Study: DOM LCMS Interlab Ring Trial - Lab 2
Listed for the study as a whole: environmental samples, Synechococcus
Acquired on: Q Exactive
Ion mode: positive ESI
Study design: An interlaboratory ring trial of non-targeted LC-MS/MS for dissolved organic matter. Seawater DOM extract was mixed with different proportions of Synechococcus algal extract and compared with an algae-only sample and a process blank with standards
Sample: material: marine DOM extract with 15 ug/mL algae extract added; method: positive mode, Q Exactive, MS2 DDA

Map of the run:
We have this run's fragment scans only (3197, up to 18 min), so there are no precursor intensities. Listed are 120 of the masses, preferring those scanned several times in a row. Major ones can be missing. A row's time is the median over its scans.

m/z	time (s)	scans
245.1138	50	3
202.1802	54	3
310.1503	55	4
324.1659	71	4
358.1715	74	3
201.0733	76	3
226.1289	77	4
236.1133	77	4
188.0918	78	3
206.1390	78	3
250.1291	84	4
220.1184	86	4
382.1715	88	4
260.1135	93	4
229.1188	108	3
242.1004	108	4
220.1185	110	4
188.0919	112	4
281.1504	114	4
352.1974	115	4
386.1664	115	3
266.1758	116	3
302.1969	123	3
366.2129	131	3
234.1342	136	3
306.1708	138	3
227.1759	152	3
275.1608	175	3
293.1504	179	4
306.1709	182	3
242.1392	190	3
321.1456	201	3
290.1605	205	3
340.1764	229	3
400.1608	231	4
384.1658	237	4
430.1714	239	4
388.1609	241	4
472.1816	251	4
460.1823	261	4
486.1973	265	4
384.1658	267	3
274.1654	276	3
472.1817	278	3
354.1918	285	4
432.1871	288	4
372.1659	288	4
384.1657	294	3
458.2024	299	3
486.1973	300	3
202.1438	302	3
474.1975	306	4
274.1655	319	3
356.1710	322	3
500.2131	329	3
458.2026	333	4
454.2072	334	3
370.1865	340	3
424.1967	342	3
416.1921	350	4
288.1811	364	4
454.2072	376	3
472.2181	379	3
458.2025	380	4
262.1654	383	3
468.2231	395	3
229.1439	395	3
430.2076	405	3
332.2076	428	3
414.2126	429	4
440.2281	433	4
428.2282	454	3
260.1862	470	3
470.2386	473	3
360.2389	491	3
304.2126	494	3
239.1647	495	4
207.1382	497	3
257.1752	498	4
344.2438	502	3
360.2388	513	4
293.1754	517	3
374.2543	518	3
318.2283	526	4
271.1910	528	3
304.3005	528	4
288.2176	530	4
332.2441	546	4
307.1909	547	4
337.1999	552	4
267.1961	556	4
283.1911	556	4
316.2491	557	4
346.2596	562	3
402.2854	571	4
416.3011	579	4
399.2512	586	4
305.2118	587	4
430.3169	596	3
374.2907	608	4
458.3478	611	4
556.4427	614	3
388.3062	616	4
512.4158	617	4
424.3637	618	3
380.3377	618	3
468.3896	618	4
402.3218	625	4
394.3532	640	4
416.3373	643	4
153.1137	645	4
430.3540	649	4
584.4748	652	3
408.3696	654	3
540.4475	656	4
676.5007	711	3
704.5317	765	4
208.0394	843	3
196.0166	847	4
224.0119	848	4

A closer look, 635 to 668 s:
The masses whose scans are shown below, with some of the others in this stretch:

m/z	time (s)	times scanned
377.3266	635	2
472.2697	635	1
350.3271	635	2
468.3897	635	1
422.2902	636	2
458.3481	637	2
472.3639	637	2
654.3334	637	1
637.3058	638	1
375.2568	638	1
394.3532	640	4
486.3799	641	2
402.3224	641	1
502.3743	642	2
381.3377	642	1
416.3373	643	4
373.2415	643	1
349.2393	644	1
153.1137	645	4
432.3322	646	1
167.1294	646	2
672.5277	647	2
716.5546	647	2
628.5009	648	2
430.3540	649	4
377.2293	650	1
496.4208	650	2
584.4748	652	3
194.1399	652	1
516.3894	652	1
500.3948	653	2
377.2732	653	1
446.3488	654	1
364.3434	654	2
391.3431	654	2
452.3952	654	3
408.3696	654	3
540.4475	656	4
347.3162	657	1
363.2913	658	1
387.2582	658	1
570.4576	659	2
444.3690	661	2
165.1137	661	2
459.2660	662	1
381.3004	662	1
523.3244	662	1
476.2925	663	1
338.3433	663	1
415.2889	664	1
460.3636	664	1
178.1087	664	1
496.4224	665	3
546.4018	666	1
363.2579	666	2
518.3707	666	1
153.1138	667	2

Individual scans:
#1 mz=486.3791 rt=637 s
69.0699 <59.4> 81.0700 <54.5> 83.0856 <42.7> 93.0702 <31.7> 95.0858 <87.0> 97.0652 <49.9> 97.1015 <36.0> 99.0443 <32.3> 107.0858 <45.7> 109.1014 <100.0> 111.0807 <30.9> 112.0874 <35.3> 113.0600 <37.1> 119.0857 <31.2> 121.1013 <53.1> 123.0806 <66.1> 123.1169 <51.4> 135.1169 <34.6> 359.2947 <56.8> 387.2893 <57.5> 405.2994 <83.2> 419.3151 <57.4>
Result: Tentative composition C27H52NO6+. (p = 0.86).
Annotated peaks: 69.0699 = C5H9+; 81.0700 = C6H9+; 83.0856 = C6H11+; 93.0702 = C7H9+; 95.0858 = C7H11+; 97.0652 = C6H9O+; 97.1015 = C7H13+; 99.0443 = C5H7O2+; 107.0858 = C8H11+; 109.1014 = C8H13+; 111.0807 = C7H11O+; 113.0600 = C6H9O2+; 119.0857 = C9H11+; 123.1169 = C9H15+; 135.1169 = C10H15+; 359.2947 = C24H39O2+; 387.2893 = C25H39O3+; 405.2994 = C25H41O4+; 419.3151 = C26H43O4+

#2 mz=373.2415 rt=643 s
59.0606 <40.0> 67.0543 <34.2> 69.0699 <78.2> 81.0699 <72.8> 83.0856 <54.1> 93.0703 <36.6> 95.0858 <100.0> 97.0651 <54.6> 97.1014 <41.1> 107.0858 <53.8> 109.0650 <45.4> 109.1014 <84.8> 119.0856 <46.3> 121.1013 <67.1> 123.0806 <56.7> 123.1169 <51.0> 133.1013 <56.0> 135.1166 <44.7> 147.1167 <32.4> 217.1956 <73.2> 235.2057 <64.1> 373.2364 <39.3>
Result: By mass alone: 147.1167 C11H15+, 135.1166 C10H15+, 133.1013 C10H13+, 123.1169 C9H15+, 119.0856 C9H11+, 109.1014 C8H13+, 109.0650 C7H9O+, 107.0858 C8H11+, 97.1014 C7H13+, 97.0651 C6H9O+, 95.0858 C7H11+, 93.0703 C7H9+, 83.0856 C6H11+, 81.0699 C6H9+, 69.0699 C5H9+, 67.0543 C5H7+, 59.0606 C2H7N2+. Tentative formulas, best first: C20H37O4S+ 0.48. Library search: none.

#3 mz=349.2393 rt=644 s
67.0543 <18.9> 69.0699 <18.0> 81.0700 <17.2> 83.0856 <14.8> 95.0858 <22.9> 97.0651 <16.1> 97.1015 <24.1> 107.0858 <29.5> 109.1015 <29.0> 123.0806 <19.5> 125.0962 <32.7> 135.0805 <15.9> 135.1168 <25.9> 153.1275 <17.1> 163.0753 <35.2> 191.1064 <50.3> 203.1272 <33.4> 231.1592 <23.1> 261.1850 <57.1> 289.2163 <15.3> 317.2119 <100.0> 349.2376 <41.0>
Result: C21H33O4+; most likely C21H32O4 as [M+H]+. No structure assigned. (p = 0.88).
Annotated peaks: 67.0543 = C5H7+; 69.0699 = C5H9+; 81.0700 = C6H9+; 83.0856 = C6H11+; 95.0858 = C7H11+; 97.0651 = C6H9O+; 97.1015 = C7H13+; 107.0858 = C8H11+; 109.1015 = C8H13+; 125.0962 = C8H13O+; 135.0805 = C9H11O+; 135.1168 = C10H15+; 153.1275 = C10H17O+; 163.0753 = C10H11O2+; 191.1064 = C12H15O2+; 203.1272 = C10H19O4+; 231.1592 = C12H23O4+; 261.1850 = C17H25O2+ (C4H8O2 lost); 289.2163 = C19H29O2+ (C2H4O2 lost); 317.2119 = C20H29O3+ (CH4O lost); 349.2376 = precursor

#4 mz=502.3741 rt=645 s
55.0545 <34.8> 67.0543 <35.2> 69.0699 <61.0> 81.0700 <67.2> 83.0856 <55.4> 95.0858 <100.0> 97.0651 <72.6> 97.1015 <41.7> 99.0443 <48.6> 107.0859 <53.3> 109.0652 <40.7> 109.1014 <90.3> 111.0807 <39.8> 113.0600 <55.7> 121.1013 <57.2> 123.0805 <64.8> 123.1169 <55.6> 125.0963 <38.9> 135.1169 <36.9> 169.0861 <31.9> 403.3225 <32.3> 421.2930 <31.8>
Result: Tentative formulas, best first: C27H52NO7+ 0.83. Assuming C27H52NO7+: peaks explained: 403.3225 C26H43O3+, 169.0861 C9H13O3+, 135.1169 C10H15+, 125.0963 C8H13O+, 123.1169 C9H15+, 113.0600 C6H9O2+, 111.0807 C7H11O+, 109.1014 C8H13+, 109.0652 C7H9O+, 107.0859 C8H11+, 99.0443 C5H7O2+, 97.1015 C7H13+, 97.0651 C6H9O+, 95.0858 C7H11+, 83.0856 C6H11+, 81.0700 C6H9+, 69.0699 C5H9+, 67.0543 C5H7+, 55.0545 C4H7+. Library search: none.

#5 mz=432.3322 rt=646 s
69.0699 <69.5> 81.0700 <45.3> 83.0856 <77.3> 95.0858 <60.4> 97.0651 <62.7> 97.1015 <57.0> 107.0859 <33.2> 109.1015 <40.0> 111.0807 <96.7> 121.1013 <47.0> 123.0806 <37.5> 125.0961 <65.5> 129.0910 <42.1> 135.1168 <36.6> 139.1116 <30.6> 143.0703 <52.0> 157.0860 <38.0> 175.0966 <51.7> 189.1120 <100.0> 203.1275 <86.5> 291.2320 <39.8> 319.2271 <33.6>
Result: C23H46NO6+; most likely C23H42O6 as [M+NH4]+. No structure assigned. (p = 0.86).
Annotated peaks: 69.0699 = C5H9+; 81.0700 = C6H9+; 83.0856 = C6H11+; 95.0858 = C7H11+; 97.0651 = C6H9O+; 97.1015 = C7H13+; 107.0859 = C8H11+; 109.1015 = C8H13+; 111.0807 = C7H11O+; 125.0961 = C8H13O+; 129.0910 = C7H13O2+; 135.1168 = C10H15+; 139.1116 = C9H15O+; 143.0703 = C7H11O3+; 157.0860 = C8H13O3+; 175.0966 = C8H15O4+; 189.1120 = C9H17O4+; 203.1275 = C10H19O4+; 319.2271 = C20H31O3+

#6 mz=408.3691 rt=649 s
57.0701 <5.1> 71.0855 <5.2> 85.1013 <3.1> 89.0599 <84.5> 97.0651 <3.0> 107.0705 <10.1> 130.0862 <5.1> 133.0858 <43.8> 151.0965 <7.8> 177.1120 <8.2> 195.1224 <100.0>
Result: Tentatively 2-[2-[2-(2-tetradecoxyethoxy)ethoxy]ethoxy]ethanol, CCCCCCCCCCCCCCOCCOCCOCCOCCO or a related isomer (C22H46O5, [M+NH4]+). (p = 0.64). Likely class: Organooxygen compounds.
Annotated peaks: 57.0701 = C4H9+; 71.0855 = C5H11+; 107.0705 = C4H11O3+; 151.0965 = C6H15O4+; 195.1224 = C8H19O5+

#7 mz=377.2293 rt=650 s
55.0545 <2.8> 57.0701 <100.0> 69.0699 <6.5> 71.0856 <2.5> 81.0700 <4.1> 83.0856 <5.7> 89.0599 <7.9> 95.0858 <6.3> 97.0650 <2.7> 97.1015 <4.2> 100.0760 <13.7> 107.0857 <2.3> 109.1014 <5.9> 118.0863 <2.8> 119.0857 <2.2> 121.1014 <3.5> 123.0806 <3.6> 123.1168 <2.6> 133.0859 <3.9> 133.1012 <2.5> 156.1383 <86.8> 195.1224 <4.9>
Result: Tentative formulas, best first: C17H33N2O7+ 0.60. Assuming C17H33N2O7+: fragment formulas: 195.1224 C8H19O5+, 156.1383 C9H18NO+, 109.1014 C8H13+, 100.0760 C5H10NO+, 97.1015 C7H13+, 95.0858 C7H11+, 89.0599 C4H9O2+, 83.0856 C6H11+, 81.0700 C6H9+, 69.0699 C5H9+, 57.0701 C4H9+. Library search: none.

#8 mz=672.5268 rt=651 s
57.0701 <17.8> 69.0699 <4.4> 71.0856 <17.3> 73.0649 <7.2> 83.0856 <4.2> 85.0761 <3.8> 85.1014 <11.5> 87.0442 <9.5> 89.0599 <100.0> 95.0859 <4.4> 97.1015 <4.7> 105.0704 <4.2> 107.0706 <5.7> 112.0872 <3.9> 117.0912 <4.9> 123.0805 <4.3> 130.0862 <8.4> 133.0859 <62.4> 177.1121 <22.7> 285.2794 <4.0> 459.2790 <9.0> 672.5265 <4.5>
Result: C34H74NO11+; most likely C34H70O11 as [M+NH4]+. No structure assigned. (p = 0.74). Likely class: Organooxygen compounds.
Possible structures for C34H70O11 [M+NH4]+ (probability): CCCCCCCCCCCCCCOCCOCCOCCOCCOCCOCCOCCOCCOCCOCCO: 0.38; CCCCCCCOCCOCCOCCOCCOCCOCCOCCOCCOCCOCCOCCCCCCC: 0.14; CCCCCCCCOCCOCCOCCOCCOCCOCCOCCOCCOCCOCCOCCCCCC: 0.05; not listed: 0.43
Annotated peaks: 57.0701 = C4H9+; 69.0699 = C5H9+; 71.0856 = C5H11+; 73.0649 = C4H9O+; 83.0856 = C6H11+; 85.1014 = C6H13+; 87.0442 = C4H7O2+; 89.0599 = C4H9O2+; 95.0859 = C7H11+; 97.1015 = C7H13+; 105.0704 = C8H9+; 107.0706 = C4H11O3+; 117.0912 = C6H13O2+; 133.0859 = C6H13O3+; 177.1121 = C8H17O4+; 285.2794 = C18H37O2+; 459.2790 = C20H43O11+; 672.5265 = precursor

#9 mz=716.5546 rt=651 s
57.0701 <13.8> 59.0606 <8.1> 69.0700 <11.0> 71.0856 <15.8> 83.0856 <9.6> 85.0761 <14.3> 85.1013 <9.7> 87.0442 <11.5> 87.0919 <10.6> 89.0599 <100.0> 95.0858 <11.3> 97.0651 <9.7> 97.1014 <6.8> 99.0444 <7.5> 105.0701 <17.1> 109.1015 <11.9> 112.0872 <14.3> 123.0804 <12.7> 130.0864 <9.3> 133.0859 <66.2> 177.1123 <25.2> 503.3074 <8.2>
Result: Tentative composition C36H78NO12+. (p = 0.57).
Possible structures for C36H74O12 [M+NH4]+ (probability): CCCCCCCCCCCCCCOCCOCCOCCOCCOCCOCCOCCOCCOCCOCCOCCO: 0.29; CCCCCCCCCCCCOCC(CC)OCCOCCOCCOCCOCCOCCOCCOCCOCCOCCO: 0.03; not listed: 0.68
Annotated peaks: 57.0701 = C4H9+; 69.0700 = C5H9+; 71.0856 = C5H11+; 83.0856 = C6H11+; 85.1013 = C6H13+; 87.0442 = C4H7O2+; 89.0599 = C4H9O2+; 95.0858 = C7H11+; 97.0651 = C6H9O+; 97.1014 = C7H13+; 99.0444 = C5H7O2+; 105.0701 = C8H9+; 109.1015 = C8H13+; 133.0859 = C6H13O3+; 177.1123 = C8H17O4+; 503.3074 = C22H47O12+

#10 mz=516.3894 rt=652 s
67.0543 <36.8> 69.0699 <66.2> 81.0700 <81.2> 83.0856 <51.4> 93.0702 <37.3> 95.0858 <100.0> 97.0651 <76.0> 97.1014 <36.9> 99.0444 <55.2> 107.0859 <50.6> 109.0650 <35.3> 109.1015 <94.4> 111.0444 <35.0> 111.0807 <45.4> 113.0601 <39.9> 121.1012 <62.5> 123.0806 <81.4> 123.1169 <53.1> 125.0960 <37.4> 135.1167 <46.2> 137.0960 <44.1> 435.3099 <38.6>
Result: Tentative composition C28H54NO7+.
Annotated peaks: 67.0543 = C5H7+; 69.0699 = C5H9+; 81.0700 = C6H9+; 83.0856 = C6H11+; 93.0702 = C7H9+; 95.0858 = C7H11+; 97.0651 = C6H9O+; 97.1014 = C7H13+; 99.0444 = C5H7O2+; 107.0859 = C8H11+; 109.0650 = C7H9O+; 109.1015 = C8H13+; 111.0444 = C6H7O2+; 111.0807 = C7H11O+; 113.0601 = C6H9O2+; 123.1169 = C9H15+; 125.0960 = C8H13O+; 135.1167 = C10H15+; 137.0960 = C9H13O+; 435.3099 = C26H43O5+

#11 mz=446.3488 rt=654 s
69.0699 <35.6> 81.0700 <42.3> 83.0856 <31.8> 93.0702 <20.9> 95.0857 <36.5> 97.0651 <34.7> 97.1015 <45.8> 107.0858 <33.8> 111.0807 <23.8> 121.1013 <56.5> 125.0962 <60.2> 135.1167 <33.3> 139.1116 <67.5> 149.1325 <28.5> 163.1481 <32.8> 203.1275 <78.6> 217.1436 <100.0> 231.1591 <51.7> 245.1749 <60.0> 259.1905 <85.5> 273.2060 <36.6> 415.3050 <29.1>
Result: C24H48NO6+; most likely C24H44O6 as [M+NH4]+. No structure assigned. (p = 0.87). Likely class: Fatty Acyls.
Annotated peaks: 69.0699 = C5H9+; 81.0700 = C6H9+; 83.0856 = C6H11+; 93.0702 = C7H9+; 95.0857 = C7H11+; 97.0651 = C6H9O+; 97.1015 = C7H13+; 107.0858 = C8H11+; 111.0807 = C7H11O+; 125.0962 = C8H13O+; 135.1167 = C10H15+; 139.1116 = C9H15O+; 149.1325 = C11H17+; 163.1481 = C12H19+; 203.1275 = C10H19O4+; 217.1436 = C11H21O4+; 231.1591 = C12H23O4+; 245.1749 = C13H25O4+; 259.1905 = C14H27O4+; 273.2060 = C15H29O4+; 415.3050 = C23H43O6+ (CH5N lost)

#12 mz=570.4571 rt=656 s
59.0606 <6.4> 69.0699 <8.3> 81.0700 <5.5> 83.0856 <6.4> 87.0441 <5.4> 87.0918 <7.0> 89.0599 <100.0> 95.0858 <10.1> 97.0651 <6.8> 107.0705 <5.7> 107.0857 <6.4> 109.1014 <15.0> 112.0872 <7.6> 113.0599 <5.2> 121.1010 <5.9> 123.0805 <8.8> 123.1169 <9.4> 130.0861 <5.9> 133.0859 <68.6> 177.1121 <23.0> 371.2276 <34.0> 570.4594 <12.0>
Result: Tentative composition C29H64NO9+. The call may need more than this one scan. (p = 0.79).
Possible structures for C29H60O9 [M+NH4]+ (probability): CCCCCCCCCCCCCOCCOCCOCCOCCOCCOCCOCCOCCO: 0.15; not listed: 0.85
Annotated peaks: 69.0699 = C5H9+; 81.0700 = C6H9+; 83.0856 = C6H11+; 87.0441 = C4H7O2+; 89.0599 = C4H9O2+; 95.0858 = C7H11+; 97.0651 = C6H9O+; 107.0705 = C4H11O3+; 107.0857 = C8H11+; 109.1014 = C8H13+; 113.0599 = C6H9O2+; 123.1169 = C9H15+; 133.0859 = C6H13O3+; 177.1121 = C8H17O4+; 371.2276 = C16H35O9+; 570.4594 = precursor

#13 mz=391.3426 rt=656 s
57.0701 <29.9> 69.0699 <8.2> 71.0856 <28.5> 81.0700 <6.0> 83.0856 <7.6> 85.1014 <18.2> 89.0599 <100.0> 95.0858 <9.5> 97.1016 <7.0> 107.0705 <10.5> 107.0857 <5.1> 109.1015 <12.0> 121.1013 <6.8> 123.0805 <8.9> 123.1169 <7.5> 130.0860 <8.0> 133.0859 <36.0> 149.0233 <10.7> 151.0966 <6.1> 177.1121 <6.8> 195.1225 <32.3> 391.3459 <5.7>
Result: Comes out with scan 6, and the two masses fit one molecule, C22H46O5, as [M+NH4]+ there and [M+H]+ here. Tentatively 2-[2-[2-(2-tetradecoxyethoxy)ethoxy]ethoxy]ethanol, CCCCCCCCCCCCCCOCCOCCOCCOCCO or a related isomer (C22H46O5, [M+H]+). (p = 0.61). Likely class: Organooxygen compounds.
Annotated peaks: 57.0701 = C4H9+; 69.0699 = C5H9+; 71.0856 = C5H11+; 81.0700 = C6H9+; 83.0856 = C6H11+; 85.1014 = C6H13+; 95.0858 = C7H11+; 97.1016 = C7H13+; 107.0705 = C4H11O3+; 107.0857 = C8H11+; 109.1015 = C8H13+; 123.1169 = C9H15+; 151.0966 = C6H15O4+; 195.1225 = C8H19O5+; 391.3459 = precursor

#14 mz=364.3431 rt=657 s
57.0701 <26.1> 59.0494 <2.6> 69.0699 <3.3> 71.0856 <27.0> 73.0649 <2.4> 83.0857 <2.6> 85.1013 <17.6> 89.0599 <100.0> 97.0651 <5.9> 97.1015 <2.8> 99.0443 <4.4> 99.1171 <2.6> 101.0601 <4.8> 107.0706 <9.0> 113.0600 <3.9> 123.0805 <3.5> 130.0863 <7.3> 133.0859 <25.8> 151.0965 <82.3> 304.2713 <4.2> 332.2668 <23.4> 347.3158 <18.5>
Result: Tentatively 2-[2-(2-tetradecoxyethoxy)ethoxy]ethanol, CCCCCCCCCCCCCCOCCOCCOCCO or a related isomer (C20H42O4, [M+NH4]+). (p = 0.62). Likely class: Organooxygen compounds.
Annotated peaks: 57.0701 = C4H9+; 71.0856 = C5H11+; 85.1013 = C6H13+; 97.0651 = C6H9O+; 99.0443 = C5H7O2+; 101.0601 = C5H9O2+; 107.0706 = C4H11O3+; 151.0965 = C6H15O4+; 347.3158 = C20H43O4+ (NH3 lost)

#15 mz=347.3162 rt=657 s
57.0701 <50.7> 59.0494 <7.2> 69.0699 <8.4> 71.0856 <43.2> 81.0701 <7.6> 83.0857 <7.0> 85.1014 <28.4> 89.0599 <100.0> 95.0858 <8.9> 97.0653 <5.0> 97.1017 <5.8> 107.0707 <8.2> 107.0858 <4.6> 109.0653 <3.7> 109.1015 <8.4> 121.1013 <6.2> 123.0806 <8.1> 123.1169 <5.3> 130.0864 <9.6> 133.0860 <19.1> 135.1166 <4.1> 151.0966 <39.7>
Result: Elutes with scan 14, and the two masses fit one molecule, C20H42O4, as [M+NH4]+ there and [M+H]+ here. Tentatively 2-[2-(2-tetradecoxyethoxy)ethoxy]ethanol, CCCCCCCCCCCCCCOCCOCCOCCO or a related isomer (C20H42O4, [M+H]+). (p = 0.52). Likely class: Organooxygen compounds.
Annotated peaks: 57.0701 = C4H9+; 59.0494 = C3H7O+; 69.0699 = C5H9+; 71.0856 = C5H11+; 81.0701 = C6H9+; 83.0857 = C6H11+; 85.1014 = C6H13+; 95.0858 = C7H11+; 97.0653 = C6H9O+; 97.1017 = C7H13+; 107.0707 = C4H11O3+; 107.0858 = C8H11+; 109.1015 = C8H13+; 123.1169 = C9H15+; 135.1166 = C10H15+; 151.0966 = C6H15O4+

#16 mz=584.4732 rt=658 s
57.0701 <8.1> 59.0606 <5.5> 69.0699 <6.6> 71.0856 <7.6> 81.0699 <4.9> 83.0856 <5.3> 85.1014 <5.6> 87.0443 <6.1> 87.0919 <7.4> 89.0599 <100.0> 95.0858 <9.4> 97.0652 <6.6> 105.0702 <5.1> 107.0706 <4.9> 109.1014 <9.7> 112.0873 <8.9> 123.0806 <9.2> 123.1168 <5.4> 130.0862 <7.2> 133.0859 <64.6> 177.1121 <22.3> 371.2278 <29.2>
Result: Tentatively CCCCCCCCCCCCCCOCCOCCOCCOCCOCCOCCOCCOCCO or a related isomer (C30H62O9, [M+NH4]+). (p = 0.65). Likely class: Organooxygen compounds.
Annotated peaks: 57.0701 = C4H9+; 69.0699 = C5H9+; 71.0856 = C5H11+; 81.0699 = C6H9+; 83.0856 = C6H11+; 85.1014 = C6H13+; 87.0443 = C4H7O2+; 89.0599 = C4H9O2+; 95.0858 = C7H11+; 97.0652 = C6H9O+; 105.0702 = C8H9+; 107.0706 = C4H11O3+; 109.1014 = C8H13+; 123.1168 = C9H15+; 133.0859 = C6H13O3+; 177.1121 = C8H17O4+; 371.2278 = C16H35O9+

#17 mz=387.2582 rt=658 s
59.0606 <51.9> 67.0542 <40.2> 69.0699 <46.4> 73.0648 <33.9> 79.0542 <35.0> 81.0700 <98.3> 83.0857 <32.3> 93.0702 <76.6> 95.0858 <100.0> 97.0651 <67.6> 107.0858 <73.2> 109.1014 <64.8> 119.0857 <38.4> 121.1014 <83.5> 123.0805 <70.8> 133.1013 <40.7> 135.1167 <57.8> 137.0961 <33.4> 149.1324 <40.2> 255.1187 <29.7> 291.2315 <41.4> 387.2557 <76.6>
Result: By mass alone: 149.1324 C11H17+, 137.0961 C9H13O+, 135.1167 C10H15+, 133.1013 C10H13+, 119.0857 C9H11+, 109.1014 C8H13+, 107.0858 C8H11+, 97.0651 C6H9O+, 95.0858 C7H11+, 93.0702 C7H9+, 83.0857 C6H11+, 81.0700 C6H9+, 79.0542 C6H7+, 73.0648 C4H9O+, 69.0699 C5H9+, 67.0542 C5H7+, 59.0606 C2H7N2+. No confident formula. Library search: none.

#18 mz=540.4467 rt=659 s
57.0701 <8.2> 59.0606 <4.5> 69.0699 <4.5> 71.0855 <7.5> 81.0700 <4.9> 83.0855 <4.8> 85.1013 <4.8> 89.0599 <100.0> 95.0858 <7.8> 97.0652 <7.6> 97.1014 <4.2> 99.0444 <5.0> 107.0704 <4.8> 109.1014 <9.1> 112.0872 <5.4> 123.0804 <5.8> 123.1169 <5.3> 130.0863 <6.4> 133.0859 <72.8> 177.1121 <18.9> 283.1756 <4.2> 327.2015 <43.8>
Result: Tentatively CCCCCCCCCCCCCCOCCOCCOCCOCCOCCOCCOCCO or a related isomer (C28H58O8, [M+NH4]+). (p = 0.57). Likely class: Organooxygen compounds.
Annotated peaks: 57.0701 = C4H9+; 69.0699 = C5H9+; 71.0855 = C5H11+; 81.0700 = C6H9+; 83.0855 = C6H11+; 85.1013 = C6H13+; 95.0858 = C7H11+; 97.0652 = C6H9O+; 97.1014 = C7H13+; 99.0444 = C5H7O2+; 107.0704 = C4H11O3+; 109.1014 = C8H13+; 123.1169 = C9H15+; 283.1756 = C12H27O7+; 327.2015 = C14H31O8+

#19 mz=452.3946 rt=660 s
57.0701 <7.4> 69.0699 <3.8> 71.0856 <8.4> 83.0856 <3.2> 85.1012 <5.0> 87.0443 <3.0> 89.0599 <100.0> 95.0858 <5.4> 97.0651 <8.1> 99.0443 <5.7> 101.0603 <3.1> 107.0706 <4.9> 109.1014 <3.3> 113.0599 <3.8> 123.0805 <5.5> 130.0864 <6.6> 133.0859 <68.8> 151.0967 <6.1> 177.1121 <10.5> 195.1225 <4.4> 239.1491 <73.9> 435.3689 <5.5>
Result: [M+NH4]+ of C24H50O6; probably CCCCCCCCCCCCCCOCCOCCOCCOCCOCCO or a near isomer. (p = 0.73). Likely class: Organooxygen compounds.
Annotated peaks: 57.0701 = C4H9+; 71.0856 = C5H11+; 85.1012 = C6H13+; 95.0858 = C7H11+; 97.0651 = C6H9O+; 99.0443 = C5H7O2+; 107.0706 = C4H11O3+; 151.0967 = C6H15O4+; 195.1225 = C8H19O5+; 239.1491 = C10H23O6+; 435.3689 = C24H51O6+ (NH3 lost)

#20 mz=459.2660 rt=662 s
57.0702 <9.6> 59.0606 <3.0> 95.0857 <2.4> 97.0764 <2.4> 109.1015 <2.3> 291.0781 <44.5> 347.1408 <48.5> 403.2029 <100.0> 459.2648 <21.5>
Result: Tentative composition C27H40O4P+. (p = 0.54).
Annotated peaks: 57.0702 = C4H9+; 291.0781 = C15H16O4P+; 347.1408 = C19H24O4P+; 403.2029 = C23H32O4P+ (C4H8 lost); 459.2648 = precursor

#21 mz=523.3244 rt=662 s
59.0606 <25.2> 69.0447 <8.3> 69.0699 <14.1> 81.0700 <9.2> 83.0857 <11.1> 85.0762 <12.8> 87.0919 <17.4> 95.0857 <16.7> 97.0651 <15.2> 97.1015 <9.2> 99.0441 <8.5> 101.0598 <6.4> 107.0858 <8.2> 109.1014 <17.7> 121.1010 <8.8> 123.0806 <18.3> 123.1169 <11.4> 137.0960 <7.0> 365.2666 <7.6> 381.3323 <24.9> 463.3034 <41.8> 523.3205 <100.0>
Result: Precursor loses C2H4O2 to 463.3034. By mass alone: 123.1169 C9H15+, 109.1014 C8H13+, 107.0858 C8H11+, 101.0598 C5H9O2+, 99.0441 C5H7O2+, 97.1015 C7H13+, 97.0651 C6H9O+, 95.0857 C7H11+, 87.0919 C4H11N2+, 85.0762 C4H9N2+, 83.0857 C6H11+, 81.0700 C6H9+, 69.0699 C5H9+, 69.0447 C3H5N2+, 59.0606 C2H7N2+. No confident formula. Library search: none.

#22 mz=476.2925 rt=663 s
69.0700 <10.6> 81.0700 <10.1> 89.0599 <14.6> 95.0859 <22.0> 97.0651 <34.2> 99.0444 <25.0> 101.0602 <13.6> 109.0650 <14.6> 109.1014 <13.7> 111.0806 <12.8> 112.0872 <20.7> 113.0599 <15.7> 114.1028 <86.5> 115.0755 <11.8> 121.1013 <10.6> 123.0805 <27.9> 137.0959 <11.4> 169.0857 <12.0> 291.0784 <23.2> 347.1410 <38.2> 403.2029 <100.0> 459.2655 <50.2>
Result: Precursor loses NH3 to 459.2655. By mass alone: 115.0755 C6H11O2+, 114.1028 C5H12N3+, 113.0599 C6H9O2+, 112.0872 C5H10N3+, 111.0806 C7H11O+, 109.1014 C8H13+, 109.0650 C7H9O+, 101.0602 C5H9O2+, 99.0444 C5H7O2+, 97.0651 C6H9O+, 95.0859 C7H11+, 89.0599 C4H9O2+, 81.0700 C6H9+, 69.0700 C5H9+. Tentative formulas, best first: C29H38N3O3+ 0.38; C24H43N3NaO3S+ 0.09. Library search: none.

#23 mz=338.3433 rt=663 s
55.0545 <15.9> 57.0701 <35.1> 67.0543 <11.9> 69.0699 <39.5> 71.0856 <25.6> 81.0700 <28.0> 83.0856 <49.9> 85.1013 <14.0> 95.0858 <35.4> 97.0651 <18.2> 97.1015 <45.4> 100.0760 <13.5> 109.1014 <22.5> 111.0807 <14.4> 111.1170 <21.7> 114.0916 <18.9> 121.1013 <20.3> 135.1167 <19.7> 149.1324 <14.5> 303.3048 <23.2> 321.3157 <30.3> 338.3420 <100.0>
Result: C22H44NO+; most likely C22H43NO as [M+H]+. No structure assigned. (p = 0.94). Likely class: Fatty Acyls.
Annotated peaks: 55.0545 = C4H7+; 57.0701 = C4H9+; 67.0543 = C5H7+; 69.0699 = C5H9+; 71.0856 = C5H11+; 81.0700 = C6H9+; 83.0856 = C6H11+; 85.1013 = C6H13+; 95.0858 = C7H11+; 97.0651 = C6H9O+; 97.1015 = C7H13+; 100.0760 = C5H10NO+; 109.1014 = C8H13+; 111.0807 = C7H11O+; 111.1170 = C8H15+; 114.0916 = C6H12NO+; 135.1167 = C10H15+; 149.1324 = C11H17+; 303.3048 = C22H39+ (H2O + NH3 lost); 321.3157 = C22H41O+ (NH3 lost); 338.3420 = precursor

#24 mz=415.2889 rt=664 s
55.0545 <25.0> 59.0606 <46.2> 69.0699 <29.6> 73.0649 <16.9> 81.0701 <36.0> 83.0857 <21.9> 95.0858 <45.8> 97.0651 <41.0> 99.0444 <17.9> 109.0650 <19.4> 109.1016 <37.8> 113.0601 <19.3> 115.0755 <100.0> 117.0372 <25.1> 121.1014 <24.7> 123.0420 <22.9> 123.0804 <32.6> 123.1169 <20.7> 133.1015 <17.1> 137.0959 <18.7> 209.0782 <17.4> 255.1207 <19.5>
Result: Tentative composition C23H43O4S+. (p = 0.64).
Annotated peaks: 55.0545 = C4H7+; 69.0699 = C5H9+; 73.0649 = C4H9O+; 81.0701 = C6H9+; 83.0857 = C6H11+; 95.0858 = C7H11+; 97.0651 = C6H9O+; 99.0444 = C5H7O2+; 109.0650 = C7H9O+; 109.1016 = C8H13+; 113.0601 = C6H9O2+; 115.0755 = C6H11O2+; 117.0372 = C5H9OS+; 123.1169 = C9H15+; 133.1015 = C10H13+; 137.0959 = C9H13O+

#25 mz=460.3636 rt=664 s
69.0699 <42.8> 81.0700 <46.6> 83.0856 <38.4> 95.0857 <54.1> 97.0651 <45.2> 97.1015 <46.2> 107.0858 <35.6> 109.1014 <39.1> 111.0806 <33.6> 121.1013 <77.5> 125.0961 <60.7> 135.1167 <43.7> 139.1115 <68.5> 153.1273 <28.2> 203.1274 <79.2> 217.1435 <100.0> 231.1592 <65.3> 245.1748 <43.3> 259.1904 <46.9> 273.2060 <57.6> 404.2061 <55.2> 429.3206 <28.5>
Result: C25H50NO6+; most likely C25H46O6 as [M+NH4]+. No structure assigned. (p = 0.88).
Annotated peaks: 69.0699 = C5H9+; 81.0700 = C6H9+; 83.0856 = C6H11+; 95.0857 = C7H11+; 97.0651 = C6H9O+; 97.1015 = C7H13+; 107.0858 = C8H11+; 109.1014 = C8H13+; 111.0806 = C7H11O+; 125.0961 = C8H13O+; 135.1167 = C10H15+; 139.1115 = C9H15O+; 153.1273 = C10H17O+; 203.1274 = C10H19O4+; 217.1435 = C11H21O4+; 231.1592 = C12H23O4+; 245.1748 = C13H25O4+; 259.1904 = C14H27O4+; 273.2060 = C15H29O4+; 429.3206 = C24H45O6+ (CH5N lost)

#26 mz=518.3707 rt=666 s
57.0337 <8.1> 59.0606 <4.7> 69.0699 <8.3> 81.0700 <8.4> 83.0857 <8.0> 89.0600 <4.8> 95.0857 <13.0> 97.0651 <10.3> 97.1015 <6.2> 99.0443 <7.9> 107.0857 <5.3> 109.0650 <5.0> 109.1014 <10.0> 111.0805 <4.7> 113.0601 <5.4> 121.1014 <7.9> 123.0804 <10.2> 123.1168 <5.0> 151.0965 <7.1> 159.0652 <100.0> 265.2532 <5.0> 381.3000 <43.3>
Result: Tentatively 2,3-diacetyloxypropyl 9-acetyloxyoctadecanoate, CCCCCCCCCC(CCCCCCCC(=O)OCC(COC(C)=O)OC(C)=O)OC(C)=O or a related isomer (C27H48O8, [M+NH4]+). (p = 0.52).
Annotated peaks: 57.0337 = C3H5O+; 69.0699 = C5H9+; 81.0700 = C6H9+; 83.0857 = C6H11+; 95.0857 = C7H11+; 97.0651 = C6H9O+; 97.1015 = C7H13+; 99.0443 = C5H7O2+; 107.0857 = C8H11+; 109.0650 = C7H9O+; 109.1014 = C8H13+; 111.0805 = C7H11O+; 113.0601 = C6H9O2+; 123.1168 = C9H15+; 151.0965 = C6H15O4+; 159.0652 = C7H11O4+; 265.2532 = C18H33O+; 381.3000 = C23H41O4+

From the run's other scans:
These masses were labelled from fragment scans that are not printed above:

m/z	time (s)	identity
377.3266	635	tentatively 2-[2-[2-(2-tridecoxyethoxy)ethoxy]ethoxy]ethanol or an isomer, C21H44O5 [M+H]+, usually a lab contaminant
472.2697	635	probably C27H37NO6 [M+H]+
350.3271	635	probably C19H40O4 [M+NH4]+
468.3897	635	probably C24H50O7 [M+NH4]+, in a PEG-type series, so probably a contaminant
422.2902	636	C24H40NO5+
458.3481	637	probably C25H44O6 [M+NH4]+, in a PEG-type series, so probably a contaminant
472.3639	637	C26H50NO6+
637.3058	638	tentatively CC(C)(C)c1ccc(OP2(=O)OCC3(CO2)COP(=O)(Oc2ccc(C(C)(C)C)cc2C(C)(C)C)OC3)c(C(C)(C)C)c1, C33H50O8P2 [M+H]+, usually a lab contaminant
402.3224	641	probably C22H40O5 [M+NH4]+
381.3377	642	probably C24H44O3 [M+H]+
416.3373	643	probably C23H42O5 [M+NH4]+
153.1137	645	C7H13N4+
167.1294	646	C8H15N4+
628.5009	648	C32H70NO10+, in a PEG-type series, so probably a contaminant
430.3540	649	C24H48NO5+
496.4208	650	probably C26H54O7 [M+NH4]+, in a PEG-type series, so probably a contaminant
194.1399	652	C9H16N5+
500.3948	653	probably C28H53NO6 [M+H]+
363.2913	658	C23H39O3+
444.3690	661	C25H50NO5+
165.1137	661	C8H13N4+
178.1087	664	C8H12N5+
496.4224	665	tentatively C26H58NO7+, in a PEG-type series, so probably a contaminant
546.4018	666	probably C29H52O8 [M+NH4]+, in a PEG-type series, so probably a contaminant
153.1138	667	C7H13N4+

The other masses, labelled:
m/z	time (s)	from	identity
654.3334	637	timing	probably [M+NH4]+ of the molecule that gives 637.3058 (C33H50O8P2), usually a lab contaminant
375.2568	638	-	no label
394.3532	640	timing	probably [M+NH4]+ of the molecule that gives 377.3266 (C21H44O5), usually a lab contaminant
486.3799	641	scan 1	tentatively C27H52NO6+
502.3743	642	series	probably a PEG-type polymer or detergent, in a series with steps of C2H4O
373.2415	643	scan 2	no label
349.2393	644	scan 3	probably C21H32O4 [M+H]+
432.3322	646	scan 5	probably C23H42O6 [M+NH4]+
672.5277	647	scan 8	probably C34H70O11 [M+NH4]+, in a PEG-type series, so probably a contaminant
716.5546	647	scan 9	tentatively C36H78NO12+, in a PEG-type series, so probably a contaminant
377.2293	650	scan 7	no label
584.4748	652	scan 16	tentatively CCCCCCCCCCCCCCOCCOCCOCCOCCOCCOCCOCCOCCO or an isomer, C30H62O9 [M+NH4]+, usually a lab contaminant
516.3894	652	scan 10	tentatively C28H54NO7+
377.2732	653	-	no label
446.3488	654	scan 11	probably C24H44O6 [M+NH4]+
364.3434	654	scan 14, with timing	probably [M+NH4]+ of the molecule that gives 347.3162 (tentatively 2-[2-(2-tetradecoxyethoxy)ethoxy]ethanol or an isomer), usually a lab contaminant
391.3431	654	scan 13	tentatively 2-[2-[2-(2-tetradecoxyethoxy)ethoxy]ethoxy]ethanol or an isomer, C22H46O5 [M+H]+, usually a lab contaminant
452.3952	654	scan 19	likely CCCCCCCCCCCCCCOCCOCCOCCOCCOCCO or an isomer, C24H50O6 [M+NH4]+, usually a lab contaminant
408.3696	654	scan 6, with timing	probably [M+NH4]+ of the molecule that gives 391.3431 (C22H46O5), usually a lab contaminant
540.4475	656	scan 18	tentatively CCCCCCCCCCCCCCOCCOCCOCCOCCOCCOCCOCCO or an isomer, C28H58O8 [M+NH4]+, usually a lab contaminant
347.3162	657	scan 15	tentatively 2-[2-(2-tetradecoxyethoxy)ethoxy]ethanol or an isomer, C20H42O4 [M+H]+, usually a lab contaminant
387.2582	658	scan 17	no label
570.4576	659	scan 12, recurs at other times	tentatively C29H64NO9+ (perhaps background, or a peak's tail)
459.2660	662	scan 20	tentatively C27H40O4P+
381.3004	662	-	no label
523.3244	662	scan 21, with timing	probably [M+Na]+ of the molecule that gives 518.3707 (C27H48O8)
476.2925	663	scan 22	no label
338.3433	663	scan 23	probably C22H43NO [M+H]+
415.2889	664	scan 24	tentatively C23H43O4S+
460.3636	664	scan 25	probably C25H46O6 [M+NH4]+
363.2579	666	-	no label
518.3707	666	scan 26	tentatively 2,3-diacetyloxypropyl 9-acetyloxyoctadecanoate or an isomer, C27H48O8 [M+NH4]+

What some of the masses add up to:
- At 635 s, 2 masses probably come from one molecule, tentatively 2-[2-[2-(2-tridecoxyethoxy)ethoxy]ethoxy]ethanol or an isomer (C21H44O5), usually a lab contaminant: 377.3266 [M+H]+ and 394.3532 [M+NH4]+.
- At 638 s, 2 masses probably come from one molecule, tentatively CC(C)(C)c1ccc(OP2(=O)OCC3(CO2)COP(=O)(Oc2ccc(C(C)(C)C)cc2C(C)(C)C)OC3)c(C(C)(C)C)c1 (C33H50O8P2), usually a lab contaminant: 637.3058 [M+H]+ and 654.3334 [M+NH4]+.
- At 654 s, 2 masses probably come from one molecule, tentatively 2-[2-[2-(2-tetradecoxyethoxy)ethoxy]ethoxy]ethanol or an isomer (C22H46O5), usually a lab contaminant: 391.3431 [M+H]+ and 408.3696 [M+NH4]+.
- At 657 s, 2 masses probably come from one molecule, tentatively 2-[2-(2-tetradecoxyethoxy)ethoxy]ethanol or an isomer (C20H42O4), usually a lab contaminant: 347.3162 [M+H]+ and 364.3434 [M+NH4]+.
- At 666 s, 2 masses probably come from one molecule, tentatively 2,3-diacetyloxypropyl 9-acetyloxyoctadecanoate or an isomer (C27H48O8): 518.3707 [M+NH4]+ and 523.3244 [M+Na]+.